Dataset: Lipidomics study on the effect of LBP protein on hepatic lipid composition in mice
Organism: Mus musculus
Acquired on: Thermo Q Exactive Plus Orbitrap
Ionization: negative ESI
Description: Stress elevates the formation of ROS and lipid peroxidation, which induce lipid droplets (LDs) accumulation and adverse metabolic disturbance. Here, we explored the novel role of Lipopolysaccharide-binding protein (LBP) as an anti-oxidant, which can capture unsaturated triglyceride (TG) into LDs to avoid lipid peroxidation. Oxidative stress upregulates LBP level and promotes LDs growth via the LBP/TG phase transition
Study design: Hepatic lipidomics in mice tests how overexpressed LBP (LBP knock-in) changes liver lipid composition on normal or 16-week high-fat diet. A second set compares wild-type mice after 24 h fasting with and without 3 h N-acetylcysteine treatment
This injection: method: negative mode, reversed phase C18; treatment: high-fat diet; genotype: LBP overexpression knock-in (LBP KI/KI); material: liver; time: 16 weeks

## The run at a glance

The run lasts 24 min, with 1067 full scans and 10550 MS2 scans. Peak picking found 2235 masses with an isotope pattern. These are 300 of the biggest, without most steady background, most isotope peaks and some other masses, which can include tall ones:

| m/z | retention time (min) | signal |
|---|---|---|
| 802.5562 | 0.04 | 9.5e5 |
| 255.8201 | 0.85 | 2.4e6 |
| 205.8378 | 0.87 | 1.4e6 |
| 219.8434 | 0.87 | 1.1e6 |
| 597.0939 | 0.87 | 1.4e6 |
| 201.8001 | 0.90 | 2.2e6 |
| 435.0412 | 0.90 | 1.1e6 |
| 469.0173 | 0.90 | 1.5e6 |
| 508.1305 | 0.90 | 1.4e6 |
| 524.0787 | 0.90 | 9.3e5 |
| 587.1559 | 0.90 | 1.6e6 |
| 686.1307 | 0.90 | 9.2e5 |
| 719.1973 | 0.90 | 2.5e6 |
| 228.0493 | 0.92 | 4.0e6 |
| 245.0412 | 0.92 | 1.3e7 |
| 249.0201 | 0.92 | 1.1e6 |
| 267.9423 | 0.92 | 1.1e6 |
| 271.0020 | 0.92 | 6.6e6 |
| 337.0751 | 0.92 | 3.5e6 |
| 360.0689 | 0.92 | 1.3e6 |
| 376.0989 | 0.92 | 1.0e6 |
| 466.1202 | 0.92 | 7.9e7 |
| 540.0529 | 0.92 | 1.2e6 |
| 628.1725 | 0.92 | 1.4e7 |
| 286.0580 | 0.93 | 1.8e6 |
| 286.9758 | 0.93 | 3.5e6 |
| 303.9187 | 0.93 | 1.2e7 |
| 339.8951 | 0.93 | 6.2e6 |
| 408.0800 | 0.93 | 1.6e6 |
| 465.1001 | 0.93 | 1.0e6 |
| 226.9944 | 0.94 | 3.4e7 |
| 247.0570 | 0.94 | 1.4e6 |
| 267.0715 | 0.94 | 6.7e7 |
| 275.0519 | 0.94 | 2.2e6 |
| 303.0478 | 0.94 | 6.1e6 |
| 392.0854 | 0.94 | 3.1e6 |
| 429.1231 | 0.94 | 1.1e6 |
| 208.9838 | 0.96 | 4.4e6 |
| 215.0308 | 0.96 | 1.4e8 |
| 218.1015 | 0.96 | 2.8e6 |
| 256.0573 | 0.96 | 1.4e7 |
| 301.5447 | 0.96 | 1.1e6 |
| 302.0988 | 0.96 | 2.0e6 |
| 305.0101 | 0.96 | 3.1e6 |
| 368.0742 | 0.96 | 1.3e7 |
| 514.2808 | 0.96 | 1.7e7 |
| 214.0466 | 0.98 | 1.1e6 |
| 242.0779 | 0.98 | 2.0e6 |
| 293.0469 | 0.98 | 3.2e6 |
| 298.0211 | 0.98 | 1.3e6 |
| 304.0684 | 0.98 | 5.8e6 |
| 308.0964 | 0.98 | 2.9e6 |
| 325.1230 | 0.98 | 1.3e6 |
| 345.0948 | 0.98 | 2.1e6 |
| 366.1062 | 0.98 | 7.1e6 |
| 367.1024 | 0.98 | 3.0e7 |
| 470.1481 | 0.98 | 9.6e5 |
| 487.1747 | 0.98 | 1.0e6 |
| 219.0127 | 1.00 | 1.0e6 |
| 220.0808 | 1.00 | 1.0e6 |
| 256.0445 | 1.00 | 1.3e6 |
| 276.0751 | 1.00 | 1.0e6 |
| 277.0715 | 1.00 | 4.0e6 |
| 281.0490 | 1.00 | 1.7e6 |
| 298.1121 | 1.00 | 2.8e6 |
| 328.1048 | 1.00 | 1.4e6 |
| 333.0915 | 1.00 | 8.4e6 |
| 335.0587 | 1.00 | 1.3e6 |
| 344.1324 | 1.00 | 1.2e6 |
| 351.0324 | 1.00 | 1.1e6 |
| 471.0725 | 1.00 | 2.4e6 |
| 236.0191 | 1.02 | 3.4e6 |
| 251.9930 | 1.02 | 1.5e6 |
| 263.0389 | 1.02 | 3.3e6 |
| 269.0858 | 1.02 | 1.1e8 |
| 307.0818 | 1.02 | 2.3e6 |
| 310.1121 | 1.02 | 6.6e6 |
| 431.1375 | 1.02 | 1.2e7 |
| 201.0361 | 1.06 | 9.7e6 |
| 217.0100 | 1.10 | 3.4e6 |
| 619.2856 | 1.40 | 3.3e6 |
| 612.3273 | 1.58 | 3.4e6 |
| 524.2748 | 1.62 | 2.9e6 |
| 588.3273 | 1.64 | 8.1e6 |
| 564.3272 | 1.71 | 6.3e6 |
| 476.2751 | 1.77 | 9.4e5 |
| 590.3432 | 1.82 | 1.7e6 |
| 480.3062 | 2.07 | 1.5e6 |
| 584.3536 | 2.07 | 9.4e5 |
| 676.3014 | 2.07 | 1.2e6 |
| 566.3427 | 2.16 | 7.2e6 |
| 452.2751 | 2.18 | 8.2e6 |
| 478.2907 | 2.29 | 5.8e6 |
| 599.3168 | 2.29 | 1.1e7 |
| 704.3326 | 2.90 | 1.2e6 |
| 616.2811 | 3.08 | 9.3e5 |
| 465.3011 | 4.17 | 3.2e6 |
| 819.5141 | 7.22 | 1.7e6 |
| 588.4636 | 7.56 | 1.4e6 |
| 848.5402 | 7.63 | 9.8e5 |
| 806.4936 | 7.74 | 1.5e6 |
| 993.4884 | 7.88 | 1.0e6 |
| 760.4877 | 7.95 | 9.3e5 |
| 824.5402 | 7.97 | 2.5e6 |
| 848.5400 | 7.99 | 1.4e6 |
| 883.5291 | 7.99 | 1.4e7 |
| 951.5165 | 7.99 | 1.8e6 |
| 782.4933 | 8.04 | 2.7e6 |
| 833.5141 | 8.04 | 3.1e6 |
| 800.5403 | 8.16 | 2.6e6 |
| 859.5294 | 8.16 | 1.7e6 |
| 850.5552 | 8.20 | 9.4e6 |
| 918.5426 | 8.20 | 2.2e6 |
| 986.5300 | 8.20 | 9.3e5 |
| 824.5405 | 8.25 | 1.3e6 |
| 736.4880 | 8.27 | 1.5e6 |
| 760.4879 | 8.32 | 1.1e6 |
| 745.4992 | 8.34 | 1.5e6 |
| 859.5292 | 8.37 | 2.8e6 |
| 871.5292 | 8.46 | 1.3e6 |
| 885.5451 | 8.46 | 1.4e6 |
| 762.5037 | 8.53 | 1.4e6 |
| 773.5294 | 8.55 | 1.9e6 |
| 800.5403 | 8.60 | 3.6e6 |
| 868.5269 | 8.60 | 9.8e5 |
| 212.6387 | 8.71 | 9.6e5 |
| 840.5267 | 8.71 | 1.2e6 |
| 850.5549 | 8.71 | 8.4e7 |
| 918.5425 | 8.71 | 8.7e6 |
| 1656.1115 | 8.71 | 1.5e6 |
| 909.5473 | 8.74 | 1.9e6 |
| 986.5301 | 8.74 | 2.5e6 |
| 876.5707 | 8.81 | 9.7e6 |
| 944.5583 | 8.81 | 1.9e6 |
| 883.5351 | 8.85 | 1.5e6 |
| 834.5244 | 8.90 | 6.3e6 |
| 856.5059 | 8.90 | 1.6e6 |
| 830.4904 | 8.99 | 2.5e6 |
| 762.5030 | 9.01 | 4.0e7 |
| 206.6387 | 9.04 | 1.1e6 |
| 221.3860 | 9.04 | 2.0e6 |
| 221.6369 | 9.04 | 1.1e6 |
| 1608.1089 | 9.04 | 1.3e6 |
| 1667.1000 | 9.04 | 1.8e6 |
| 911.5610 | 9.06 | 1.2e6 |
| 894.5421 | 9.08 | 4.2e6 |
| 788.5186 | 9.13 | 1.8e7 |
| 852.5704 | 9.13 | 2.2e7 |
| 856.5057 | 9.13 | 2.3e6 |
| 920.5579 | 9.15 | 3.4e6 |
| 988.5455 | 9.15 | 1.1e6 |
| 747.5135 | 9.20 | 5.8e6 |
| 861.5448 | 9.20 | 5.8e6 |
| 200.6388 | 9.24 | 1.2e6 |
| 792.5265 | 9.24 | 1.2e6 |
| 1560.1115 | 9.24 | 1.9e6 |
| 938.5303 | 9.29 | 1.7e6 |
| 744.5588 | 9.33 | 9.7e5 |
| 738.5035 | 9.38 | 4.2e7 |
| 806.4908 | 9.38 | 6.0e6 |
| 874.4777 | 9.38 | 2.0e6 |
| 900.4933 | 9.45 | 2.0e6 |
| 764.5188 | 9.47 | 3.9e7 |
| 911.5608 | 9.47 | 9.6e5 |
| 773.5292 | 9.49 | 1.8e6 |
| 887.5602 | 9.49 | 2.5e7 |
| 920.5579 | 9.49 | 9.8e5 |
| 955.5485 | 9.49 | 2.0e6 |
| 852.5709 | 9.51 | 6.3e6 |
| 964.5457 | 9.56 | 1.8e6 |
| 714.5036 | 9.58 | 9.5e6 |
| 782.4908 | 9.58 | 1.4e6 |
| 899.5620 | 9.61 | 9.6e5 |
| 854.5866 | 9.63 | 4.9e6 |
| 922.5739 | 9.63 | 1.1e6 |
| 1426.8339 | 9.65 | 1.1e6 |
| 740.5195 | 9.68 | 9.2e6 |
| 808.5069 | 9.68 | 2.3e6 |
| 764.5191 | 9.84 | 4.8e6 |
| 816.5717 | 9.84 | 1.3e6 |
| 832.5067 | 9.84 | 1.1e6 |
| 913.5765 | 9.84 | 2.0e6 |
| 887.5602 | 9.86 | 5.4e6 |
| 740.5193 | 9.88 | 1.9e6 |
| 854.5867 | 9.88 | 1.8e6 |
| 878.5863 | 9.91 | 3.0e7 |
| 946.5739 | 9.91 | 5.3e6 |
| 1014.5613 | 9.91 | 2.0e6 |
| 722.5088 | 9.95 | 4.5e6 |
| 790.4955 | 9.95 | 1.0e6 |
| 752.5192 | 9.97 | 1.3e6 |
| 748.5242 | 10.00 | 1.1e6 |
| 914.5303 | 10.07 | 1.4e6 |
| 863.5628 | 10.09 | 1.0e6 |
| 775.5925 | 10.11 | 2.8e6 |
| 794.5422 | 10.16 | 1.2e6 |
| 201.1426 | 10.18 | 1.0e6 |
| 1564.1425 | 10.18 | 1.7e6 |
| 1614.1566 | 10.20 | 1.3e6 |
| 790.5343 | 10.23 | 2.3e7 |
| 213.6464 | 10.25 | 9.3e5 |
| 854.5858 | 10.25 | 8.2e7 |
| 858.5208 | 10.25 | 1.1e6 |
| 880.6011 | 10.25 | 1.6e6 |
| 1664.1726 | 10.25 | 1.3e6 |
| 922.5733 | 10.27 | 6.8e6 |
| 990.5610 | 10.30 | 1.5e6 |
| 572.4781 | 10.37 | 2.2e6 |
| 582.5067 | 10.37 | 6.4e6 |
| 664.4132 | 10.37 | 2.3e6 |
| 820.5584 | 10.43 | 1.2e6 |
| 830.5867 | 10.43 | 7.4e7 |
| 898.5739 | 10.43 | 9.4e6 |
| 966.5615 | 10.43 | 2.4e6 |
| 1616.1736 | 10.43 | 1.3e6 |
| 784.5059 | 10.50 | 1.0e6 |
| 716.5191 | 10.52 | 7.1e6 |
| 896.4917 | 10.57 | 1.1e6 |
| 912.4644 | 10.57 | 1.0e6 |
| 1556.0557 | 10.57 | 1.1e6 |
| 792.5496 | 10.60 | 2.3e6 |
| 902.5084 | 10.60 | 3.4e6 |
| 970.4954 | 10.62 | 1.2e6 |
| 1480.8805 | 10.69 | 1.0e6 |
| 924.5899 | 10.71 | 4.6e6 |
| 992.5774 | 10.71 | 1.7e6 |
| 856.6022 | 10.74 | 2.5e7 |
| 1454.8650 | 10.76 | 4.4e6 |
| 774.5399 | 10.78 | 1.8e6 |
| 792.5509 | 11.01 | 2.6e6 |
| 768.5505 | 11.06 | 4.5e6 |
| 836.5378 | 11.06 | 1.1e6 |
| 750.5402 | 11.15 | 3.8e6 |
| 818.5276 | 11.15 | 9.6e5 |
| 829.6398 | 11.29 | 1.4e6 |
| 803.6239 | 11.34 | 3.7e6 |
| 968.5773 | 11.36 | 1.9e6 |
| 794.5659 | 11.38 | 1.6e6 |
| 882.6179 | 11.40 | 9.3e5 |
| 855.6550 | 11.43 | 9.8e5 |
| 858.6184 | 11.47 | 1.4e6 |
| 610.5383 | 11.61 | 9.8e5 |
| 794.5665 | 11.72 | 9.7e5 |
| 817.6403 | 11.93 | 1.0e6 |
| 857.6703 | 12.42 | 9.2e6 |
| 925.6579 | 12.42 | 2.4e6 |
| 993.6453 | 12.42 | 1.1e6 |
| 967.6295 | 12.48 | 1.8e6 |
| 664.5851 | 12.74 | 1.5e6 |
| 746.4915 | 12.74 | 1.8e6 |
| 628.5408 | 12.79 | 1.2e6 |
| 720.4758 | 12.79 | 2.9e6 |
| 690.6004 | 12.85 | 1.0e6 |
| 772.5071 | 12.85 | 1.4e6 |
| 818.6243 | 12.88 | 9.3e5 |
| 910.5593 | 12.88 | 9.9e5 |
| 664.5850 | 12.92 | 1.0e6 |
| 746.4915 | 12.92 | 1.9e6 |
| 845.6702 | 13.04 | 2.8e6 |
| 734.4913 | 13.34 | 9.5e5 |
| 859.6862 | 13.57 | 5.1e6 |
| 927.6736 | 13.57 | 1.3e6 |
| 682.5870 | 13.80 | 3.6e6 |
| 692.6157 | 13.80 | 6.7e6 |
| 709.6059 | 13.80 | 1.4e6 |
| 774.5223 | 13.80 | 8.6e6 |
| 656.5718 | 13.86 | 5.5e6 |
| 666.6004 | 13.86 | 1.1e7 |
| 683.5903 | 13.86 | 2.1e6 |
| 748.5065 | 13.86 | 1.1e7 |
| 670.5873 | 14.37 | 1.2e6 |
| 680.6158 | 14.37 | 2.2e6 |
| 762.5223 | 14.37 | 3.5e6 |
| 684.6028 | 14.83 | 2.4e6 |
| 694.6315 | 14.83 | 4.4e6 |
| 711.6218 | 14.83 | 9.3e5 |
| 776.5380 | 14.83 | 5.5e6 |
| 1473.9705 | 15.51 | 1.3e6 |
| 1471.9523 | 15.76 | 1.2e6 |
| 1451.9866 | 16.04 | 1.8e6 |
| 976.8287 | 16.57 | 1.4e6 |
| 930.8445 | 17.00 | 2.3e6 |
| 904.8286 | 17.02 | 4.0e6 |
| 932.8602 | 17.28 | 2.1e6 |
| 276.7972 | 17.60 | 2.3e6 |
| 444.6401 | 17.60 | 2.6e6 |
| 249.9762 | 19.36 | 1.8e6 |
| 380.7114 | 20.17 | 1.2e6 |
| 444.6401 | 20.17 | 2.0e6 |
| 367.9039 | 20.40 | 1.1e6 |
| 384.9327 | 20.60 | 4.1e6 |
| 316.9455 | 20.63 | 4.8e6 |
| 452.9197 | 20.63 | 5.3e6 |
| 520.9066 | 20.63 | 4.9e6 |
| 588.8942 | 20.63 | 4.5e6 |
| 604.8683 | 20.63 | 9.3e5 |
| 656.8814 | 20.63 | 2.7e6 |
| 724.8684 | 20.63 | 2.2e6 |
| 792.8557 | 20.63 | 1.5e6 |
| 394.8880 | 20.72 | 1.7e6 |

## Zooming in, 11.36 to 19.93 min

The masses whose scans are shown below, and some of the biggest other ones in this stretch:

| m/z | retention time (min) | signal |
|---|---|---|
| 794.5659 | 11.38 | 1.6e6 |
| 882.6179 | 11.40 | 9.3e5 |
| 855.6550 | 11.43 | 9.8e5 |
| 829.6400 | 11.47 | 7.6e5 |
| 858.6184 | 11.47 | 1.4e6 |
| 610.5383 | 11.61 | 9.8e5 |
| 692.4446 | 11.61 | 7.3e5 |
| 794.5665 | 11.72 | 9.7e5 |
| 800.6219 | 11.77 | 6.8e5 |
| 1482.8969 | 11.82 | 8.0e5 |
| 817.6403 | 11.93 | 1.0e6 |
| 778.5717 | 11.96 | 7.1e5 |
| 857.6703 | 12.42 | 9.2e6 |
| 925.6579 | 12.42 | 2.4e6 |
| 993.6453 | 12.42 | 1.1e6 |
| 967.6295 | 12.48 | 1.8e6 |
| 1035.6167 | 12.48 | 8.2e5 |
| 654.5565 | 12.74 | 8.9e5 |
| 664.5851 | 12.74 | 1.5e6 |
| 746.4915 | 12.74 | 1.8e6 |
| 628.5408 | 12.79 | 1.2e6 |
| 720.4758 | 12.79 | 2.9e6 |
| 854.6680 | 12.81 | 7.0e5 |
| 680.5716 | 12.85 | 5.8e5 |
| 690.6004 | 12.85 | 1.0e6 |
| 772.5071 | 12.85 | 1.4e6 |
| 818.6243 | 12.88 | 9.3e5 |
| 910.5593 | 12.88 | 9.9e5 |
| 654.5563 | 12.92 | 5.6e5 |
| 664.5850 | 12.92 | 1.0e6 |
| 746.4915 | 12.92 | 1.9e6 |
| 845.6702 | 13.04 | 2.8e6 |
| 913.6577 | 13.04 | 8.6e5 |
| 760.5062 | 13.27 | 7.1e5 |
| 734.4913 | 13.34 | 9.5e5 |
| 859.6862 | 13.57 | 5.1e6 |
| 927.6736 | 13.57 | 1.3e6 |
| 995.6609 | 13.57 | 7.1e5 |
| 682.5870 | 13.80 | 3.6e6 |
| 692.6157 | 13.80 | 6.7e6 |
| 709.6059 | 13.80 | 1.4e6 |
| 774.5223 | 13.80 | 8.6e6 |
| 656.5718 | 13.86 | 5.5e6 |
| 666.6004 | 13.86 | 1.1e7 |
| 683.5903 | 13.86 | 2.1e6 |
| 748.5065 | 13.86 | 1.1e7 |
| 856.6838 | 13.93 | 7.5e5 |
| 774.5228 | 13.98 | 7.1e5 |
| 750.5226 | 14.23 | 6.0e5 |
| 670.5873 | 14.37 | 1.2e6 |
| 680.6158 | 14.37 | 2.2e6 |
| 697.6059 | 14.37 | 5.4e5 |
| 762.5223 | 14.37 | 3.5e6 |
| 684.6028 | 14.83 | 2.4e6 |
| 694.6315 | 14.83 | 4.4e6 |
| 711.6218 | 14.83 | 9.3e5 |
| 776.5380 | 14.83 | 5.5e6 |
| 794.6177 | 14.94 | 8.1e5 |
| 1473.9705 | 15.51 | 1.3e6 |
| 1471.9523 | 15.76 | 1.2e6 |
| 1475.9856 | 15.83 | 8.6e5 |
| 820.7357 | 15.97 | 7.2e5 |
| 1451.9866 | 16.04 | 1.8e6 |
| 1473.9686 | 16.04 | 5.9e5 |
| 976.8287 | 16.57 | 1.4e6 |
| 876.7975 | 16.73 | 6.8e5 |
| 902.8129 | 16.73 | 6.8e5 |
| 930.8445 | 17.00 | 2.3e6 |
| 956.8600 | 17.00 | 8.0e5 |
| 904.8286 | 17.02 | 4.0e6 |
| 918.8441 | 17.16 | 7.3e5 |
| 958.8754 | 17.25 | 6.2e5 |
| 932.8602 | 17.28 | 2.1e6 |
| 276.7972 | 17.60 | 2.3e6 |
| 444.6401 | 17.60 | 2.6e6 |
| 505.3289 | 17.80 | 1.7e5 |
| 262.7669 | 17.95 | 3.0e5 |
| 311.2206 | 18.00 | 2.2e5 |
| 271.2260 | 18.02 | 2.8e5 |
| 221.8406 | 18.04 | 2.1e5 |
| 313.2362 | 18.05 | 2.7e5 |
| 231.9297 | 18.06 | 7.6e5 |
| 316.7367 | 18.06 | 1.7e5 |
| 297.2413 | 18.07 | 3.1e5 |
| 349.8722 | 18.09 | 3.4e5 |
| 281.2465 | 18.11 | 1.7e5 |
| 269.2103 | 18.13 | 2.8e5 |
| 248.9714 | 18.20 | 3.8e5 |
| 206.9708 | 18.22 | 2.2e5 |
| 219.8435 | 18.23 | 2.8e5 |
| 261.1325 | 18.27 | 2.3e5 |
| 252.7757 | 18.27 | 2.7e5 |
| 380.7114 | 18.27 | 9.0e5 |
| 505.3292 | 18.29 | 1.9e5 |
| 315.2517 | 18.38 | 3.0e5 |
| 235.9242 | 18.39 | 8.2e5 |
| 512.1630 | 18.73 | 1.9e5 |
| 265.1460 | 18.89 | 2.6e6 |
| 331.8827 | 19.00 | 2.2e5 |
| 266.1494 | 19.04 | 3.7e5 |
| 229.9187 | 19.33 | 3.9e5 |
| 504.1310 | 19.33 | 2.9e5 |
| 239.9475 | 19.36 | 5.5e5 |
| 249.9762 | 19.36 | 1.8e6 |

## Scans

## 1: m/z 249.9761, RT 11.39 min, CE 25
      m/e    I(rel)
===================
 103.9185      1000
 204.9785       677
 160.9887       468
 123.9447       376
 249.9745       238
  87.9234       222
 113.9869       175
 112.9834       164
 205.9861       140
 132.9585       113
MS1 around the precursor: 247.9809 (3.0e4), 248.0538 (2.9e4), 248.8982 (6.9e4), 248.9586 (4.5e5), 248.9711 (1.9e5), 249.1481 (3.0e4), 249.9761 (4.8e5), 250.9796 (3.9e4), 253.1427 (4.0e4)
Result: Likely inorganic or metal-containing ion. (p = 0.80)

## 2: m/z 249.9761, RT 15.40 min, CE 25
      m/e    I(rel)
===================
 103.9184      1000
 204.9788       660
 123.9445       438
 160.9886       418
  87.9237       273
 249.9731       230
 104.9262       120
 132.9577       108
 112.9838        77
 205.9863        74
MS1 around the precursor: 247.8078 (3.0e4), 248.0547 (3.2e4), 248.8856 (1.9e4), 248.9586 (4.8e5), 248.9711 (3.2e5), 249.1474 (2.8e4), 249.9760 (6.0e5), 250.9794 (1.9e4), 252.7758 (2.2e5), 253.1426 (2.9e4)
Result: Likely inorganic or metal-containing ion. (p = 0.80)

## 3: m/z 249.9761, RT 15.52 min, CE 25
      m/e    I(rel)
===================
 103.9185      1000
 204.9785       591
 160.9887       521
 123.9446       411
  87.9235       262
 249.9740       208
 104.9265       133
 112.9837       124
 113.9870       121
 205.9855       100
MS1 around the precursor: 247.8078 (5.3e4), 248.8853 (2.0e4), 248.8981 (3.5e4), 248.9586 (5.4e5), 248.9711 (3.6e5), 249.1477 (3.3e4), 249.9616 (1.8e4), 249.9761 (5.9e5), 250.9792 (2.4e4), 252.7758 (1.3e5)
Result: Likely inorganic or metal-containing ion. (p = 0.80)

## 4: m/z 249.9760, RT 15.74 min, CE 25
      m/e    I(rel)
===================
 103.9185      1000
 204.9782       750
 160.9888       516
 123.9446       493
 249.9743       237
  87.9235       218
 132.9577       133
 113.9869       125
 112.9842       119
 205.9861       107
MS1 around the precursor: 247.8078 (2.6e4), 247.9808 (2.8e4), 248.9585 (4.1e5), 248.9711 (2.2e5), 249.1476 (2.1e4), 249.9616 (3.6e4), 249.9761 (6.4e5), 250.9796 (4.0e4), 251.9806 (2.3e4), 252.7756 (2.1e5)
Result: Likely inorganic or metal-containing ion. (p = 0.80)

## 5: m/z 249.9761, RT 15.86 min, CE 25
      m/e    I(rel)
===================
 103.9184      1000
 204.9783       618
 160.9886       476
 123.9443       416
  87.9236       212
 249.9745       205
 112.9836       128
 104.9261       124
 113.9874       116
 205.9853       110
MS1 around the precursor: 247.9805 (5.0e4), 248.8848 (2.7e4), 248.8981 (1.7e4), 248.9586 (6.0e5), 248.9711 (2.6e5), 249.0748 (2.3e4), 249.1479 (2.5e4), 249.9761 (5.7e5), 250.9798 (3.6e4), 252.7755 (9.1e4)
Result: Likely inorganic or metal-containing ion. (p = 0.80)

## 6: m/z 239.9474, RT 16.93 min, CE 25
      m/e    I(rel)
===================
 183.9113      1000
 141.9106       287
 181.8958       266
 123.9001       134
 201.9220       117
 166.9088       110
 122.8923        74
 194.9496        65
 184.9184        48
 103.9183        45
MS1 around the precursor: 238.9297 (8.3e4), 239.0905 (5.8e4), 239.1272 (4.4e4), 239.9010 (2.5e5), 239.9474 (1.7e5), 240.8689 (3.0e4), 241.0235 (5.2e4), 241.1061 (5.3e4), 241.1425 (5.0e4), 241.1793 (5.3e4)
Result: Likely inorganic or metal-containing ion. (p = 0.80) The spectrum may be mixed.

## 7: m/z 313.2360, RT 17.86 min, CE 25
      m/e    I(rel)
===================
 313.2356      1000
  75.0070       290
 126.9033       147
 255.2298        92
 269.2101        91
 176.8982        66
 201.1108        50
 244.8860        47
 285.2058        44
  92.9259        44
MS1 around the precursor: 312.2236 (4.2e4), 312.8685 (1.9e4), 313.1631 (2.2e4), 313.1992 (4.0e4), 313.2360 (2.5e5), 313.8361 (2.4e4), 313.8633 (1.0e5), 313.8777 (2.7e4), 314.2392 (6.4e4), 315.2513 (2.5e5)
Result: Best ion formula, uncertain: C18H33O4-.

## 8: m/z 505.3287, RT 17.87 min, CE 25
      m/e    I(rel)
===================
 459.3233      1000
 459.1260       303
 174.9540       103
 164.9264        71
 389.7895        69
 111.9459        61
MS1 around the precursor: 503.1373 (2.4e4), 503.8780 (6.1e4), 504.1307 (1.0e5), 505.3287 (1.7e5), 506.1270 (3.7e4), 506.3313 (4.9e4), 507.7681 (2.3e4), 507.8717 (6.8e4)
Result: Best ion formula, uncertain: C33H45O4-. A better scan would help confirm this. (p = 0.73).
Fragment ions: 459.3233: C32H43O2- (CH2O2 lost)

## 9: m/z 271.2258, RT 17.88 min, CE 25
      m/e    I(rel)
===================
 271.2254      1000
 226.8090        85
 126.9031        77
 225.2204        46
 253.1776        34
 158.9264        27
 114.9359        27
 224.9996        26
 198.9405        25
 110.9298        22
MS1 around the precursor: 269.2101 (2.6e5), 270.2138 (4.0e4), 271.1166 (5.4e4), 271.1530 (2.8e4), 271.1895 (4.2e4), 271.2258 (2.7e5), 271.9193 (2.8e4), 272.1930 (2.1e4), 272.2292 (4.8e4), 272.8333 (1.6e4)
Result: Best ion formula, uncertain: C16H31O3-. A better scan would help confirm this.

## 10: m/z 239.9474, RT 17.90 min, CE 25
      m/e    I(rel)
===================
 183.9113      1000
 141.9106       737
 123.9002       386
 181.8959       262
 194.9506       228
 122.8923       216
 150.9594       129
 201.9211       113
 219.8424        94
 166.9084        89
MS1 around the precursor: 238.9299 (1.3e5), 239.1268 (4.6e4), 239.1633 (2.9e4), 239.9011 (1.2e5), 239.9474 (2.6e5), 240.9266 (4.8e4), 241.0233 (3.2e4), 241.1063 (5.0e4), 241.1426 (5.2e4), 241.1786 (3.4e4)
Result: Likely inorganic or metal-containing ion. (p = 0.80)

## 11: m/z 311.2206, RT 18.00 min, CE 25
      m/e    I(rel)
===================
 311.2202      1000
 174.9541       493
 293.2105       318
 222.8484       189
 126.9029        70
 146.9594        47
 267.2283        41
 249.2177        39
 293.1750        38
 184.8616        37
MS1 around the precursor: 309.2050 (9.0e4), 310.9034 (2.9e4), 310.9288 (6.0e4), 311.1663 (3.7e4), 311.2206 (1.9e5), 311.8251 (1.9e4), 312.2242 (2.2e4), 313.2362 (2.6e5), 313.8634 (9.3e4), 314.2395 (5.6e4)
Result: Best ion formula, uncertain: C18H31O4-.

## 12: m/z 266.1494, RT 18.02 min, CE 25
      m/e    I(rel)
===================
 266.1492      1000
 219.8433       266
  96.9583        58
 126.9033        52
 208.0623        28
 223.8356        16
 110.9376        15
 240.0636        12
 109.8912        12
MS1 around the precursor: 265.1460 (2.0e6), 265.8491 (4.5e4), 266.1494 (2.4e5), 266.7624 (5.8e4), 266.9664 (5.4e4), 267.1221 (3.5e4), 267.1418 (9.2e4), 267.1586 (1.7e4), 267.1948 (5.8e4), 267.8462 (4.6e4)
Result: Likely inorganic or metal-containing ion. (p = 0.80)

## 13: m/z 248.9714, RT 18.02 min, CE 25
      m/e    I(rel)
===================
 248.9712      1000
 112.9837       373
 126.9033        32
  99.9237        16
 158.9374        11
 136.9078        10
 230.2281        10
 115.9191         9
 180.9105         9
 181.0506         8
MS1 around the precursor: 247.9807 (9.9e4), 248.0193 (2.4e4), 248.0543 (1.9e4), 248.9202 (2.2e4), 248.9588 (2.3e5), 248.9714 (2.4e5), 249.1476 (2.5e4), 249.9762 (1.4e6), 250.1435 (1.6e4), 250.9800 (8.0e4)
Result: Likely inorganic or metal-containing ion. (p = 0.80) The spectrum may be mixed.

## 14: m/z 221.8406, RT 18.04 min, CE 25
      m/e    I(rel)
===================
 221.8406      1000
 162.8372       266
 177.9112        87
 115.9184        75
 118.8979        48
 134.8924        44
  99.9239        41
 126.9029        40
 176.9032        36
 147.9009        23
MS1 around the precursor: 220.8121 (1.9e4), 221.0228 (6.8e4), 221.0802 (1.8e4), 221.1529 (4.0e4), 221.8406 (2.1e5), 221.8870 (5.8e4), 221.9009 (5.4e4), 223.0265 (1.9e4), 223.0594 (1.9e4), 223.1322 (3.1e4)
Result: Likely inorganic or metal-containing ion. (p = 0.80)

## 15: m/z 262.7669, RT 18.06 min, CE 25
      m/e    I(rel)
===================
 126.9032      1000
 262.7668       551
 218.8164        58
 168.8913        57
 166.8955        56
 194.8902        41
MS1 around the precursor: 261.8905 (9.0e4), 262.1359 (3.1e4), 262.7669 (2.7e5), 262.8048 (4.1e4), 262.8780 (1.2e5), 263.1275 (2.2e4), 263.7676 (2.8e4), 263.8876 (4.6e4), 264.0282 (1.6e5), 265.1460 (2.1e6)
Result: Likely inorganic or metal-containing ion. (p = 0.80)

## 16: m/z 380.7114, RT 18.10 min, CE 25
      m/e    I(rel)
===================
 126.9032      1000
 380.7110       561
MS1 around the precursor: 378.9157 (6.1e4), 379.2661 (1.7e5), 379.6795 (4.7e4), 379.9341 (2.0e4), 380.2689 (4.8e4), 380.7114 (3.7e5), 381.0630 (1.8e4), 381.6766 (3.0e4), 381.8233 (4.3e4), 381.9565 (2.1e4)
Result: Likely inorganic or metal-containing ion. (p = 0.65)

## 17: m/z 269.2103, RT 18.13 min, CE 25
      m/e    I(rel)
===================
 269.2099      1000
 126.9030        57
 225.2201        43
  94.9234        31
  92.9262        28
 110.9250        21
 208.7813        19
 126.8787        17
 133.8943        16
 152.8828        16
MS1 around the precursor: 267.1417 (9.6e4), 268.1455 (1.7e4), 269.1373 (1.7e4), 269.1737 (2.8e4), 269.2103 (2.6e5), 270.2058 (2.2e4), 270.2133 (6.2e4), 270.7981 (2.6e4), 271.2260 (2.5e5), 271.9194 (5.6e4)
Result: Best ion formula, uncertain: C16H29O3-. A better scan would help confirm this.

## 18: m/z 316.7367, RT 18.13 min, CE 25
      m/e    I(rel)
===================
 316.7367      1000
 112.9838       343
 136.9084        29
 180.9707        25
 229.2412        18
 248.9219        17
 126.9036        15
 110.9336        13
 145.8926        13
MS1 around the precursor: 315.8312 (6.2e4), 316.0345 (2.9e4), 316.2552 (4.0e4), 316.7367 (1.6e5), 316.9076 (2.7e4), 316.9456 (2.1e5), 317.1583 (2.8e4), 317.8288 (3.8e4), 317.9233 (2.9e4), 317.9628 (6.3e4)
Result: Likely inorganic or metal-containing ion. (p = 0.80) The spectrum may be mixed.

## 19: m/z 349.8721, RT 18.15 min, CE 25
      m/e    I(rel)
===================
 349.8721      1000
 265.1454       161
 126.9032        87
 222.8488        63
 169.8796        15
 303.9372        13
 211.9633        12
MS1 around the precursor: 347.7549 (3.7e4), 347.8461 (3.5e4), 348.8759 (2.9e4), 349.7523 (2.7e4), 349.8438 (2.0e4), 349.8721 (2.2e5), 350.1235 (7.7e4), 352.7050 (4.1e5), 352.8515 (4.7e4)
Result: Likely inorganic or metal-containing ion. (p = 0.80)

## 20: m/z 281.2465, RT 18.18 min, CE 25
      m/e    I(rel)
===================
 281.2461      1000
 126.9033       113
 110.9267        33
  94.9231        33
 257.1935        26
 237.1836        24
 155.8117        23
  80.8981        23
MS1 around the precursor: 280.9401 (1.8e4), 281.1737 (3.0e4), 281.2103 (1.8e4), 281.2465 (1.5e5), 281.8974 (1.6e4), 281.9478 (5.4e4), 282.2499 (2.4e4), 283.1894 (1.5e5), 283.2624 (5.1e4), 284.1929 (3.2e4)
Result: Best ion formula, uncertain: C18H33O2-.

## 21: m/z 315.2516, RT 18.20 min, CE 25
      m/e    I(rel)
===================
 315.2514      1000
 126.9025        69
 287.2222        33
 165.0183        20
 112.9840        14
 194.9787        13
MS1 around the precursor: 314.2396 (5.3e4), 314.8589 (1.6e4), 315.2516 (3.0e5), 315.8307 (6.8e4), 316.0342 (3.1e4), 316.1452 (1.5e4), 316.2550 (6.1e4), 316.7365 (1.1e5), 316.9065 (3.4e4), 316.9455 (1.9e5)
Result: Best ion formula, uncertain: C18H35O4-. A better scan would help confirm this.

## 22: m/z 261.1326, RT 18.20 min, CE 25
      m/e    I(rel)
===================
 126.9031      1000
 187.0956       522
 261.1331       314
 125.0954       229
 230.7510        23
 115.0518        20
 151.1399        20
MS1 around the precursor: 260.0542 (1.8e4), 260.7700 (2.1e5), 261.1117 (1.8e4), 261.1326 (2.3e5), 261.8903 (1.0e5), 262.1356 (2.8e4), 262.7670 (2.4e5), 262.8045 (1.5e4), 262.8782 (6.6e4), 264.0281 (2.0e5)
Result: Best ion formula, uncertain: C12H21O6-. This spectrum alone may not be enough to confirm it. The spectrum may be mixed.

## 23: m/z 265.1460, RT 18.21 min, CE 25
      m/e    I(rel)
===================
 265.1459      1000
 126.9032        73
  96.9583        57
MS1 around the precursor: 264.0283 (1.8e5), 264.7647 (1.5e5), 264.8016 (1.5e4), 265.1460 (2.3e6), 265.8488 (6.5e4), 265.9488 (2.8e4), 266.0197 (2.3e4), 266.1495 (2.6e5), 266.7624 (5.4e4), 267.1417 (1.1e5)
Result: Best ion formula, uncertain: C12H25O4S-.

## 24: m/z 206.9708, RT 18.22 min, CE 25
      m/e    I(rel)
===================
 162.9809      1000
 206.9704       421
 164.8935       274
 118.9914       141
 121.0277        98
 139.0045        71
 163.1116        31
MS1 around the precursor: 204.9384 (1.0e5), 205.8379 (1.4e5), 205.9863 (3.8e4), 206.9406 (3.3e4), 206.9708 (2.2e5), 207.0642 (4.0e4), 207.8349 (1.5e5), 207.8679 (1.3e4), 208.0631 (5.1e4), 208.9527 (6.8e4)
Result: Likely inorganic or metal-containing ion. (p = 0.80)

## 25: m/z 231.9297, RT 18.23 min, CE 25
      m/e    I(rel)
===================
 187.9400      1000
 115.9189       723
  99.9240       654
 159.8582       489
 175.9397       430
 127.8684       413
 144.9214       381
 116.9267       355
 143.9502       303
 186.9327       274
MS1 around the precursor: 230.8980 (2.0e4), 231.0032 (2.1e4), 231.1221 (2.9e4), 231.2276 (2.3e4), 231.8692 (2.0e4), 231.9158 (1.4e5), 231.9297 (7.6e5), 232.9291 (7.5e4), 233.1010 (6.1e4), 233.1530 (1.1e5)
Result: Likely inorganic or metal-containing ion. (p = 0.80)

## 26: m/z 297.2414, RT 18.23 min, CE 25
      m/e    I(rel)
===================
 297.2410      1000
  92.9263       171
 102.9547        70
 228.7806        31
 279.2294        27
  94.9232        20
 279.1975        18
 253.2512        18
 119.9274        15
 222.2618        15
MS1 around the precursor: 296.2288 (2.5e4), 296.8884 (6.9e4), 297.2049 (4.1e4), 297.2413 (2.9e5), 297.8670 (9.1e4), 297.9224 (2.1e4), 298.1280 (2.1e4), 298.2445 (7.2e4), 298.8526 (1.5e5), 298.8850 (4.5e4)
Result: Best ion formula, uncertain: C18H33O3-. A better scan would help confirm this.

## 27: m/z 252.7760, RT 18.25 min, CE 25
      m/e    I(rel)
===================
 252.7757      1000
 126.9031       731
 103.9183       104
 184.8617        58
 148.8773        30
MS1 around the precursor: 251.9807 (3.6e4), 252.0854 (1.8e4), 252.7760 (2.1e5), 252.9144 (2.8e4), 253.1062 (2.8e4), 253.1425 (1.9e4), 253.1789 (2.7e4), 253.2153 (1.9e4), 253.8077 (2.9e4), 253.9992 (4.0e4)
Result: Likely inorganic or metal-containing ion. (p = 0.80)

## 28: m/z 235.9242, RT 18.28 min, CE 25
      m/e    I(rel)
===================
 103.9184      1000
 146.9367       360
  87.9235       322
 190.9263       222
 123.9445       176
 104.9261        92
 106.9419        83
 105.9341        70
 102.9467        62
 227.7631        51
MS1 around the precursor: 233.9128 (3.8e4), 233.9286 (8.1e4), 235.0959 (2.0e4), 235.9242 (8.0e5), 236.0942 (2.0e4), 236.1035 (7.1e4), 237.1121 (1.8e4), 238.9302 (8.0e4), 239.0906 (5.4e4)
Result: Likely inorganic or metal-containing ion. (p = 0.80)

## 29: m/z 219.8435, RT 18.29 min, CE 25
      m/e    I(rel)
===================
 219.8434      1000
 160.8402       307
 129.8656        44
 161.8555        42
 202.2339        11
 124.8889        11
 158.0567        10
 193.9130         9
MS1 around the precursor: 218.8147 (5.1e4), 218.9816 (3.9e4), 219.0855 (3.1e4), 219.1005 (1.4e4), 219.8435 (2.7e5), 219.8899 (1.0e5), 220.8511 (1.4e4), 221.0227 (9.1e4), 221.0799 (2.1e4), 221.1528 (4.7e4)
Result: Likely inorganic or metal-containing ion. A better scan would help confirm this. (p = 0.78)

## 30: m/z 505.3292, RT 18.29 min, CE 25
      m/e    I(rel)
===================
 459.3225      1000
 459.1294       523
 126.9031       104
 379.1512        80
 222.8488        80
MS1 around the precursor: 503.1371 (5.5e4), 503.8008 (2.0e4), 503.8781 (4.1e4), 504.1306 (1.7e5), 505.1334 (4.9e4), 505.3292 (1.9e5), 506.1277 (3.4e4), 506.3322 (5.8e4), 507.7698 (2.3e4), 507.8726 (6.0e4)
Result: Best ion formula, uncertain: C33H45O4-. A better scan would help confirm this. (p = 0.86).
Fragment ions: 459.3225: C32H43O2- (CH2O2 lost)

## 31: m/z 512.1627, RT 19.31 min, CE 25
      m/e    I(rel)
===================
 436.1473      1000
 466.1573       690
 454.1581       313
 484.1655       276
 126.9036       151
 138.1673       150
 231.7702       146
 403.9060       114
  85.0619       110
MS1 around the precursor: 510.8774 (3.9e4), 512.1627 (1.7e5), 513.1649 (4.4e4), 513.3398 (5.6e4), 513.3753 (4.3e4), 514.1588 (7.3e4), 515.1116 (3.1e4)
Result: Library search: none. Ranked ion formulas (unconfirmed): C29H26N3O4S- 0.12. Losses from the precursor: CH2O2 to 466.1573.

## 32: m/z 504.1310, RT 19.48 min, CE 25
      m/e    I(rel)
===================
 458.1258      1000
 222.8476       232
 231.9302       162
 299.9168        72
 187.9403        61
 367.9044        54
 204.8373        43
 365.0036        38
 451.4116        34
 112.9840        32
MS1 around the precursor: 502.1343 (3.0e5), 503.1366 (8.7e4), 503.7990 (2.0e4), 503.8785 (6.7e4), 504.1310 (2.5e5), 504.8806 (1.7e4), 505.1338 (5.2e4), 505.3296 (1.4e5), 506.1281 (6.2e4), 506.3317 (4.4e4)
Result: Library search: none. Ranked ion formulas (unconfirmed): C24H26NO9S- 0.62. Losses from the precursor: CH2O2 to 458.1258.

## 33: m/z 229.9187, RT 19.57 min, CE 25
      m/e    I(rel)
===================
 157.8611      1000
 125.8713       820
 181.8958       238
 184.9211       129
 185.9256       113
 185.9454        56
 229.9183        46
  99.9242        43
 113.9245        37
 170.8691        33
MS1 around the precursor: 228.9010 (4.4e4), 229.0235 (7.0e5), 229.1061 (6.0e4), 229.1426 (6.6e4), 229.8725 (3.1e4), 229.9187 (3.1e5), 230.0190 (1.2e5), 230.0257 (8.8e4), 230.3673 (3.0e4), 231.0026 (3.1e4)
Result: Likely inorganic or metal-containing ion. (p = 0.80) The spectrum may be mixed.

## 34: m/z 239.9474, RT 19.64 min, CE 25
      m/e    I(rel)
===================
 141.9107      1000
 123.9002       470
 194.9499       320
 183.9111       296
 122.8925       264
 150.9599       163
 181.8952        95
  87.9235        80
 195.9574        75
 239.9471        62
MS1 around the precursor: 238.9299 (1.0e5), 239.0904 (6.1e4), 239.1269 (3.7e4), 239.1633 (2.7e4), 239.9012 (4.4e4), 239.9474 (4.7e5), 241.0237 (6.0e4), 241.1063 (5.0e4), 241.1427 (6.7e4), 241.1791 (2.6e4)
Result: Likely inorganic or metal-containing ion. (p = 0.80)

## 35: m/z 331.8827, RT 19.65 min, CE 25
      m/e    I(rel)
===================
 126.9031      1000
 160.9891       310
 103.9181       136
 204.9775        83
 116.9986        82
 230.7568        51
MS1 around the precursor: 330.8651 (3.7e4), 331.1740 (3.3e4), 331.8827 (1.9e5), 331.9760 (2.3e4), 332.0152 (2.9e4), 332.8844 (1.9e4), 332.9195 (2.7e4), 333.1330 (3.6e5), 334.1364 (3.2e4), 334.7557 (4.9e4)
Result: Likely inorganic or metal-containing ion. (p = 0.80)

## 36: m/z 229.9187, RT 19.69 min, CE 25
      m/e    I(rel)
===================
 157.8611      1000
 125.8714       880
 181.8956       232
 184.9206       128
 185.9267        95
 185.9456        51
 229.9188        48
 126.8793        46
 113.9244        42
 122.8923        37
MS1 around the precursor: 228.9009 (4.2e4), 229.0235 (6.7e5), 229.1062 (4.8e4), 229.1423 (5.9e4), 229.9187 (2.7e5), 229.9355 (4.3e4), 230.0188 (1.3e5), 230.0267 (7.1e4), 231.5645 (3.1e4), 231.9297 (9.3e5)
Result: Likely inorganic or metal-containing ion. (p = 0.80) The spectrum may be mixed.

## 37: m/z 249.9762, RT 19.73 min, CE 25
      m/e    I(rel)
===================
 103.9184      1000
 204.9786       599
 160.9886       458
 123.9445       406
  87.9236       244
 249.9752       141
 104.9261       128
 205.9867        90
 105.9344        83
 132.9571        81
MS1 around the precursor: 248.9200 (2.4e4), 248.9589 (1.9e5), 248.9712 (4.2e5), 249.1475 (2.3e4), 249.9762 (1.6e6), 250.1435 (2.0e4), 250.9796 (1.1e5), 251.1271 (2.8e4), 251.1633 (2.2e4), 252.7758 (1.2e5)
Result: Likely inorganic or metal-containing ion. (p = 0.80)

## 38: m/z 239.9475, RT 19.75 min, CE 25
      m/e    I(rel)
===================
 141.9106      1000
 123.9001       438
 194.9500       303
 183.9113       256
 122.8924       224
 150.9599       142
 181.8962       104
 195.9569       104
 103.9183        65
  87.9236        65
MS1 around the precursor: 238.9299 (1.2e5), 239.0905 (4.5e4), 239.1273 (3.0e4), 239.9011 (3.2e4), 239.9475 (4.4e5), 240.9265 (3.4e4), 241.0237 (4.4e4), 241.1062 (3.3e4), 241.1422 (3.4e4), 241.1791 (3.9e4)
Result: Likely inorganic or metal-containing ion. (p = 0.80)

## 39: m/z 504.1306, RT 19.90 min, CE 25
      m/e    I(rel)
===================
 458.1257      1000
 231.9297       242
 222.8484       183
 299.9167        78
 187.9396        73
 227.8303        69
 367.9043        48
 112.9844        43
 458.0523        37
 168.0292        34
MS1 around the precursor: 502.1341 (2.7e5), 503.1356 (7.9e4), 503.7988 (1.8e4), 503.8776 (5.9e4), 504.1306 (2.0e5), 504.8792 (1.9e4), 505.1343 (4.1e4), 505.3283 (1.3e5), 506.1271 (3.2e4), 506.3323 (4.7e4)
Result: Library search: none. Ranked ion formulas (unconfirmed): C24H26NO9S- 0.46. Losses from the precursor: CH2O2 to 458.1257.

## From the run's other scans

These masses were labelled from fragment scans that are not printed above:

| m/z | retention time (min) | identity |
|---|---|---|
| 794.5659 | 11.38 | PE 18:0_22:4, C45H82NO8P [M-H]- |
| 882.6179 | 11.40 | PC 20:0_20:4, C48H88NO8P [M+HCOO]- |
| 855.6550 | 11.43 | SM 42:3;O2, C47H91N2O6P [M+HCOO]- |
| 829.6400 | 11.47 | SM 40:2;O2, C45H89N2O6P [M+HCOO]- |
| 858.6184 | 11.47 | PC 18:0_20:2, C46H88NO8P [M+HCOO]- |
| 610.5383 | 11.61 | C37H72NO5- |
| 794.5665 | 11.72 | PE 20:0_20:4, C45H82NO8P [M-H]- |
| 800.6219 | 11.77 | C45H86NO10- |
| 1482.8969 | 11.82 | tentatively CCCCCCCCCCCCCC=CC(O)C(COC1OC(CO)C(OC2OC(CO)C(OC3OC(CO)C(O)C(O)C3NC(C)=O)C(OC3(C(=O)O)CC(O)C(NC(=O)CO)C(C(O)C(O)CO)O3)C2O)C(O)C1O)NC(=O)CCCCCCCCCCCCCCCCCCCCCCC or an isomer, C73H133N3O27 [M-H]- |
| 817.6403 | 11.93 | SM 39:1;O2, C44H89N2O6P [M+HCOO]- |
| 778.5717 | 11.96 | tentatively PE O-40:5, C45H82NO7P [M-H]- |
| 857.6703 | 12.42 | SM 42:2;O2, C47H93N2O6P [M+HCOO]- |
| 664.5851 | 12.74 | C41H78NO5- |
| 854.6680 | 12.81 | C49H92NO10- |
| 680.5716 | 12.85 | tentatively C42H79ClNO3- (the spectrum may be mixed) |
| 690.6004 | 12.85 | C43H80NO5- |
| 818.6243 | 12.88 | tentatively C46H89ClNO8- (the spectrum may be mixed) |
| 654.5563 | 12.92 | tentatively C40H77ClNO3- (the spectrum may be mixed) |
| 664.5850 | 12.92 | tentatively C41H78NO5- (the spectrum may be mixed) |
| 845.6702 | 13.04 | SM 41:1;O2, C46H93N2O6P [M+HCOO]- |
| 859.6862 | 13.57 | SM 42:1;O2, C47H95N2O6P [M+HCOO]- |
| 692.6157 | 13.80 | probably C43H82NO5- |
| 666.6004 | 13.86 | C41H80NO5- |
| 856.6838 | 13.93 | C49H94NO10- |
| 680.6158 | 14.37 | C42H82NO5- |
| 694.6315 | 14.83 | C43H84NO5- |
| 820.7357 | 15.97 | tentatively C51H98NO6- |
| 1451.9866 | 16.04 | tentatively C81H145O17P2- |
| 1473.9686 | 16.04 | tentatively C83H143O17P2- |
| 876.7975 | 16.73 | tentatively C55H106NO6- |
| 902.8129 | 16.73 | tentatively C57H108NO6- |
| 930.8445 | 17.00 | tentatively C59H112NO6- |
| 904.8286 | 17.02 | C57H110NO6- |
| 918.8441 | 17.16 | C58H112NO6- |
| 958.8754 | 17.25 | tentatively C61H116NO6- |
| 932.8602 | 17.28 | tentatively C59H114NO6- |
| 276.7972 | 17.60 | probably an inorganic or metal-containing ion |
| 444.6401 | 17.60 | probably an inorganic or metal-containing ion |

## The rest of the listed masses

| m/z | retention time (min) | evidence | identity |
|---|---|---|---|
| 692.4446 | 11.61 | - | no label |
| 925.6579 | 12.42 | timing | probably [M+HCOO+HCOONa]- of the molecule that gives 857.6703 (SM 42:2;O2) |
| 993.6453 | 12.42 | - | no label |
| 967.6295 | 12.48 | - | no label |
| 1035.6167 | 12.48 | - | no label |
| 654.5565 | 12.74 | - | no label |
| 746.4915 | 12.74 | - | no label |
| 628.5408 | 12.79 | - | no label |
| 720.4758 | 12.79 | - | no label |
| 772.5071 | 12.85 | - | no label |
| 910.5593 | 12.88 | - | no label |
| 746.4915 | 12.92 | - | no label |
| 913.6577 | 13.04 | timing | probably [M+HCOO+HCOONa]- of the molecule that gives 845.6702 (SM 41:1;O2) |
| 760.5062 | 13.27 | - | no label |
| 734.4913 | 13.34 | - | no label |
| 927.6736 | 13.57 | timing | probably [M+HCOO+HCOONa]- of the molecule that gives 859.6862 (SM 42:1;O2) |
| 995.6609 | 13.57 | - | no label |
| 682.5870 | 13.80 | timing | probably [M+Cl]- of the molecule that gives 692.6157 (C42H81NO3) |
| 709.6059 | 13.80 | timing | probably [M+NO3]- of the molecule that gives 692.6157 (C42H81NO3) |
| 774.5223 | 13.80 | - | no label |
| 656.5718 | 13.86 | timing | probably [M+Cl]- of the molecule that gives 666.6004 (C40H79NO3) |
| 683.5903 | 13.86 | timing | probably [M+NO3]- of the molecule that gives 666.6004 (C40H79NO3) |
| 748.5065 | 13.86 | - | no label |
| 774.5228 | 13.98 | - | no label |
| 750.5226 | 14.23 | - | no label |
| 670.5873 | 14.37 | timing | probably [M+Cl]- of the molecule that gives 680.6158 (C41H81NO3) |
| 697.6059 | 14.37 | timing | probably [M+NO3]- of the molecule that gives 680.6158 (C41H81NO3) |
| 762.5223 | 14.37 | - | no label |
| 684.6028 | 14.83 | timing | probably [M+Cl]- of the molecule that gives 694.6315 (C42H83NO3) |
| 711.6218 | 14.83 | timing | probably [M+NO3]- of the molecule that gives 694.6315 (C42H83NO3) |
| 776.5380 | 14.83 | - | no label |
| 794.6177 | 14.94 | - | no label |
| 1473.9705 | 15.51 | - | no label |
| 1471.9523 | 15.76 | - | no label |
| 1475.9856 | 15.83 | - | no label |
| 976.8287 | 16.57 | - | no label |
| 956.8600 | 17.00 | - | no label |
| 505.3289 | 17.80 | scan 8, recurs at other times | tentatively C33H45O4- (perhaps background, or a peak's tail) |
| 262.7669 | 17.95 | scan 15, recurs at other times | probably an inorganic or metal-containing ion (perhaps background, or a peak's tail) |
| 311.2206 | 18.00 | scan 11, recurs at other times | tentatively C18H31O4- (perhaps background, or a peak's tail) |
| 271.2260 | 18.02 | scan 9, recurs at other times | tentatively C16H31O3- (perhaps background, or a peak's tail) |
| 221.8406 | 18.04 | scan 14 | probably an inorganic or metal-containing ion |
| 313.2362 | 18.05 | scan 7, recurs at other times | tentatively C18H33O4- (perhaps background, or a peak's tail) |
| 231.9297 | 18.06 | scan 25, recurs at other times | probably an inorganic or metal-containing ion (perhaps background, or a peak's tail) |
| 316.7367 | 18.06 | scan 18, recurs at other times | probably an inorganic or metal-containing ion (perhaps background, or a peak's tail) |
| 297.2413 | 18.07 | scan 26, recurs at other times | tentatively C18H33O3- (perhaps background, or a peak's tail) |
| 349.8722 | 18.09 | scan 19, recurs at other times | probably an inorganic or metal-containing ion (perhaps background, or a peak's tail) |
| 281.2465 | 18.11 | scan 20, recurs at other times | tentatively C18H33O2- (perhaps background, or a peak's tail) |
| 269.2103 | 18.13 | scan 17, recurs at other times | tentatively C16H29O3- (perhaps background, or a peak's tail) |
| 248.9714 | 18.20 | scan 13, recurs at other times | probably an inorganic or metal-containing ion (perhaps background, or a peak's tail) |
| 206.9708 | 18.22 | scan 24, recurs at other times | probably an inorganic or metal-containing ion (perhaps background, or a peak's tail) |
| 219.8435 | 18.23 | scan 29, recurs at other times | probably an inorganic or metal-containing ion (perhaps background, or a peak's tail) |
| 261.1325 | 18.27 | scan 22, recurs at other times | tentatively C12H21O6- (the spectrum may be mixed) (perhaps background, or a peak's tail) |
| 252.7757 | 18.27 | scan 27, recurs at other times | probably an inorganic or metal-containing ion (perhaps background, or a peak's tail) |
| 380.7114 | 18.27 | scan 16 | probably an inorganic or metal-containing ion |
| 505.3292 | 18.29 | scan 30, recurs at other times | tentatively C33H45O4- (perhaps background, or a peak's tail) |
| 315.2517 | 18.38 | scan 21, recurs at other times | tentatively C18H35O4- (perhaps background, or a peak's tail) |
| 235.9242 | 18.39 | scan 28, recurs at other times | probably an inorganic or metal-containing ion (perhaps background, or a peak's tail) |
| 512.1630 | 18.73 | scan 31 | no label |
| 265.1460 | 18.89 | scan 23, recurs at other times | tentatively C12H25O4S- (perhaps background, or a peak's tail) |
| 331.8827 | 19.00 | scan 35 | probably an inorganic or metal-containing ion |
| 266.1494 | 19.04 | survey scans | probably an isotope peak of 265.1460 |
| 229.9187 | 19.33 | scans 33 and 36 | probably an inorganic or metal-containing ion |
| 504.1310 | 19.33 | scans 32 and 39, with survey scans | probably an isotope peak of 502.1344 |
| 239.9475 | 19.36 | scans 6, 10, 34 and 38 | probably an inorganic or metal-containing ion |
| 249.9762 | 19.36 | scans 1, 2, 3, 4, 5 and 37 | probably an inorganic or metal-containing ion |

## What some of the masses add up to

- At 12.42 min, 2 masses probably come from one molecule, SM 42:2;O2 (C47H93N2O6P): 857.6703 [M+HCOO]- and 925.6579 [M+HCOO+HCOONa]-.
- At 13.04 min, 2 masses probably come from one molecule, SM 41:1;O2 (C46H93N2O6P): 845.6702 [M+HCOO]- and 913.6577 [M+HCOO+HCOONa]-.
- At 13.57 min, 2 masses probably come from one molecule, SM 42:1;O2 (C47H95N2O6P): 859.6862 [M+HCOO]- and 927.6736 [M+HCOO+HCOONa]-.
- At 13.80 min, 3 masses probably come from one molecule, C42H81NO3: 692.6157 [M+HCOO]-, 682.5870 [M+Cl]- and 709.6059 [M+NO3]-.
- At 13.86 min, 3 masses probably come from one molecule, C40H79NO3: 666.6004 [M+HCOO]-, 656.5718 [M+Cl]- and 683.5903 [M+NO3]-.
- At 14.37 min, 3 masses probably come from one molecule, C41H81NO3: 680.6158 [M+HCOO]-, 670.5873 [M+Cl]- and 697.6059 [M+NO3]-.
- At 14.83 min, 3 masses probably come from one molecule, C42H83NO3: 694.6315 [M+HCOO]-, 684.6028 [M+Cl]- and 711.6218 [M+NO3]-.